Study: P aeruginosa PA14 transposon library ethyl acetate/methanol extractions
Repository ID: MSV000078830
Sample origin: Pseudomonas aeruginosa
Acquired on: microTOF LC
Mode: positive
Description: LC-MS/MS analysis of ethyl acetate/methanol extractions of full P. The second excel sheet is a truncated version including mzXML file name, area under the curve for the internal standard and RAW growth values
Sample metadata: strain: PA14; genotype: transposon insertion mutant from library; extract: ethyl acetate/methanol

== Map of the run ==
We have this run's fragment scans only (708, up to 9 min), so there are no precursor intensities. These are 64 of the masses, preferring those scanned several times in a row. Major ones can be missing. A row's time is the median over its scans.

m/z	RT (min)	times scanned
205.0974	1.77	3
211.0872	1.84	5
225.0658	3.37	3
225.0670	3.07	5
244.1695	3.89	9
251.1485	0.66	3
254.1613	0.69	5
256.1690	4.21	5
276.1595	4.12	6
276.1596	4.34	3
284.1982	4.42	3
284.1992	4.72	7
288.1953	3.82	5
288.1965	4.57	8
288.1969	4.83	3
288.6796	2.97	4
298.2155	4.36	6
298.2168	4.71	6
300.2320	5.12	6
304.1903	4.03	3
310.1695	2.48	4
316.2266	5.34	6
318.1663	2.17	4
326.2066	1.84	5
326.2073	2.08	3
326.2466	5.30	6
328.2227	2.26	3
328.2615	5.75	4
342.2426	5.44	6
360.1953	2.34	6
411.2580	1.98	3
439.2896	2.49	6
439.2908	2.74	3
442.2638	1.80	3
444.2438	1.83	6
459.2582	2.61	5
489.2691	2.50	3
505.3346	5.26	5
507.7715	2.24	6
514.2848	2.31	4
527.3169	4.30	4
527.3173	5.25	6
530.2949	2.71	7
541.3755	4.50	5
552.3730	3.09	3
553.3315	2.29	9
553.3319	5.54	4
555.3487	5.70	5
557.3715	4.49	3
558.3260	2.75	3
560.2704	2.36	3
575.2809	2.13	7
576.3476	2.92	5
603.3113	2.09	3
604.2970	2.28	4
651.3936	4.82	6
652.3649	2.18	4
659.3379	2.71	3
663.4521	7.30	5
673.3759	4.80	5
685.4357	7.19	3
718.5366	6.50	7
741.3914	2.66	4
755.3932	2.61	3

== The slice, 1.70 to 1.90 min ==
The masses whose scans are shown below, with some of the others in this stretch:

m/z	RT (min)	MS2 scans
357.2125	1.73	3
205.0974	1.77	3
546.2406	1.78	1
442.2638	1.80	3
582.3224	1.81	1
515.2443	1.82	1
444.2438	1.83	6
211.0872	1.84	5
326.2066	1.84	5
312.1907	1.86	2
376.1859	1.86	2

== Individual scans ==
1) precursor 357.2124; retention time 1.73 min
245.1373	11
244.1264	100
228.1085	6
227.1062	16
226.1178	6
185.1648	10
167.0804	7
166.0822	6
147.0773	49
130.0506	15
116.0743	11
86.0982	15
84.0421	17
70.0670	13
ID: [M+H]+ of C16H28N4O5; a weak lead is Ile-Pro-Gln, CCC(C)C(N)C(=O)N1CCCC1C(=O)NC(CCC(N)=O)C(=O)O or something close to it. Confidence 0.52.
Assigned peaks: 86.0982 C5H12N+ | 130.0506 C5H8NO3+ | 147.0773 C5H11N2O3+ | 166.0822 C4H12N3O4+ | 167.0804 C8H11N2O2+ | 185.1648 C10H21N2O+ | 226.1178 C10H16N3O3+ | 244.1264 C10H18N3O4+
Candidates for C16H28N4O5 [M+H]+, with the chance of each: 38% Ile-Pro-Gln, CCC(C)C(N)C(=O)N1CCCC1C(=O)NC(CCC(N)=O)C(=O)O | 20% Leu-Pro-Gln, CC(C)CC(N)C(=O)N1CCCC1C(=O)NC(CCC(N)=O)C(=O)O | 42% none of these

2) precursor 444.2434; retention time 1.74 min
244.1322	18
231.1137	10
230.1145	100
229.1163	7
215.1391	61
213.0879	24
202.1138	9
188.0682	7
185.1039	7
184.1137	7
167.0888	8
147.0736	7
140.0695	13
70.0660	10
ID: Likely formula C19H33N5O7 ([M+H]+, ion C19H34N5O7+). This scan alone may not settle the call. Confidence 0.79.
Assigned peaks: 70.0660 C4H8N+ | 140.0695 C7H10NO2+ | 184.1137 C13H14N+ | 185.1039 C7H13N4O2+ | 213.0879 C9H13N2O4+ | 215.1391 C10H19N2O3+ | 230.1145 C9H16N3O4+ | 231.1137 C13H15N2O2+ | 244.1322 C15H18NO2+
Candidates for C19H33N5O7 [M+H]+, with the chance of each: 10% CC(C)C(NC(=O)C1CCCN1C(=O)C(NC(=O)C(N)CCC(N)=O)C(C)O)C(=O)O (in silico) | 90% none of these

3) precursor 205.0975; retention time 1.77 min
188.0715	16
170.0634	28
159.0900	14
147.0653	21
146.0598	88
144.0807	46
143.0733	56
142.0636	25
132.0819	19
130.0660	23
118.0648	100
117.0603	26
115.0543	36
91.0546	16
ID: [M+H]+ of C11H12N2O2, probably Tryptophan, NC(Cc1c[nH]c2ccccc12)C(=O)O. Confidence 0.71. Likely class: Indoles and derivatives.
Assigned peaks: 91.0546 C7H7+ | 115.0543 C9H7+ (C2H6N2O2 lost) | 118.0648 C8H8N+ (piece *c1c[nH]c2ccccc12) | 130.0660 C9H8N+ indolylmethyl (quinolinium) | 132.0819 C9H10N+ (piece *Cc1c[nH]c2ccccc12) | 142.0636 C10H8N+ (CH5NO2 lost) | 144.0807 C10H10N+ (CH3NO2 lost) | 146.0598 C9H8NO+ (C2H5NO lost) | 159.0900 C10H11N2+ tryptophan immonium | 188.0715 C11H10NO2+ (NH3 lost)
Candidates for C11H12N2O2 [M+H]+, with the chance of each: 71% Tryptophan, NC(Cc1c[nH]c2ccccc12)C(=O)O | 29% none of these

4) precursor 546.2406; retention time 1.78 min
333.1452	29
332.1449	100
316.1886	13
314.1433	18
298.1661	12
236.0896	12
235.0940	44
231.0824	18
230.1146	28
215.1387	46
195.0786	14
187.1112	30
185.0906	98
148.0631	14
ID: Likely formula C22H35N5O11 ([M+H]+, ion C22H36N5O11+). Confidence 0.91. Likely class: Polypeptides. This scan alone may not settle the call.
Assigned peaks: 187.1112 C13H15O+ | 215.1387 C10H19N2O3+ | 230.1146 C9H16N3O4+ | 333.1452 C17H21N2O5+
Candidates for C22H35N5O11 [M+H]+, with the chance of each: 19% CC(C)C(NC(=O)C(N)CC(=O)O)C(=O)N1CCCC1C(=O)NC(CO)C(=O)NC(CCC(=O)O)C(=O)O (in silico) | 81% none of these

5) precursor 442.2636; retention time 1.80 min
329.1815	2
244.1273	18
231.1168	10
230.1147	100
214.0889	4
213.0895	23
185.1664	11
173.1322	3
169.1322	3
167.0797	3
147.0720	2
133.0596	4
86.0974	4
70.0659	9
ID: Likely formula C20H35N5O6 ([M+H]+, ion C20H36N5O6+). Confidence 0.79.
Assigned peaks: 70.0659 C4H8N+ | 86.0974 C5H12N+ | 133.0596 C4H9N2O3+ | 185.1664 C10H21N2O+ | 230.1147 C9H16N3O4+
Candidates for C20H35N5O6 [M+H]+, with the chance of each: 10% CCC(C)C(N)C(=O)NC(C(=O)N1CCCC1C(=O)NC(CC(N)=O)C(=O)O)C(C)C (in silico) | 5% CC(C)CC(N)C(=O)NC(C(=O)N1CCCC1C(=O)NC(CC(N)=O)C(=O)O)C(C)C (in silico) | 85% none of these

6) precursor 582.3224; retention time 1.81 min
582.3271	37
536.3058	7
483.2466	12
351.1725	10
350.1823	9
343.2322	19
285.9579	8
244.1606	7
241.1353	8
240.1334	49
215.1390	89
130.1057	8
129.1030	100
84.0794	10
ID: Likely formula C26H43N7O8 ([M+H]+, ion C26H44N7O8+). This scan alone may not settle the call. Confidence 0.89.
Assigned peaks: 84.0794 C5H10N+ | 129.1030 C6H13N2O+ | 215.1390 C10H19N2O3+ | 240.1334 C11H18N3O3+ | 351.1725 C14H27N2O8+ | 483.2466 C22H35N4O8+ (C4H9N3 lost) | 582.3271 precursor

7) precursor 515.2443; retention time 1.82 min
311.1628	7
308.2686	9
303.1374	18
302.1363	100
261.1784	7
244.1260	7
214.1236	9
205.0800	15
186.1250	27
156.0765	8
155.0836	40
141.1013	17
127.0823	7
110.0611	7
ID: Likely formula C21H34N6O9 ([M+H]+, ion C21H35N6O9+). Confidence 0.86. Likely class: Carboxylic acids and derivatives. This scan alone may not settle the call.
Assigned peaks: 110.0611 C6H8NO+ | 141.1013 C7H13N2O+ | 155.0836 C12H11+ | 156.0765 C6H10N3O2+ | 214.1236 C14H16NO+ | 244.1260 C5H18N5O6+ | 261.1784 C12H25N2O4+ | 308.2686 C18H34N3O+
Candidates for C21H34N6O9 [M+H]+, with the chance of each: 17% CC(C)C(NC(=O)C(N)CC(N)=O)C(=O)N1CCCC1C(=O)NCC(=O)NC(CCC(=O)O)C(=O)O (in silico) | 83% none of these

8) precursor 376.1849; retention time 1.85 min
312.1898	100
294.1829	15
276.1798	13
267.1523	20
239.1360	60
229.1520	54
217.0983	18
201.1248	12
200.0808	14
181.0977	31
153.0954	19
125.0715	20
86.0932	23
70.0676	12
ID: Best ion formula, uncertain: C19H26N3O5+. This scan alone may not settle the call.

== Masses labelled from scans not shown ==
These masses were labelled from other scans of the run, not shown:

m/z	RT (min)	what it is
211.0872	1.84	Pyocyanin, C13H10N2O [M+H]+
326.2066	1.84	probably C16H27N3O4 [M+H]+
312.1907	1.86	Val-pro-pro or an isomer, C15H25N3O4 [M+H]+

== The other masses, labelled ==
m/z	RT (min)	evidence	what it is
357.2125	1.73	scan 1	tentatively Ile-Pro-Gln or an isomer, C16H28N4O5 [M+H]+
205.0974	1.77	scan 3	likely Tryptophan, C11H12N2O2 [M+H]+
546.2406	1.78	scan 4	probably C22H35N5O11 [M+H]+
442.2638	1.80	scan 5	probably C20H35N5O6 [M+H]+
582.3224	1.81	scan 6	probably C26H43N7O8 [M+H]+
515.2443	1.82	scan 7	probably C21H34N6O9 [M+H]+
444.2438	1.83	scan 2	probably C19H33N5O7 [M+H]+
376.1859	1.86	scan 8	tentatively C19H26N3O5+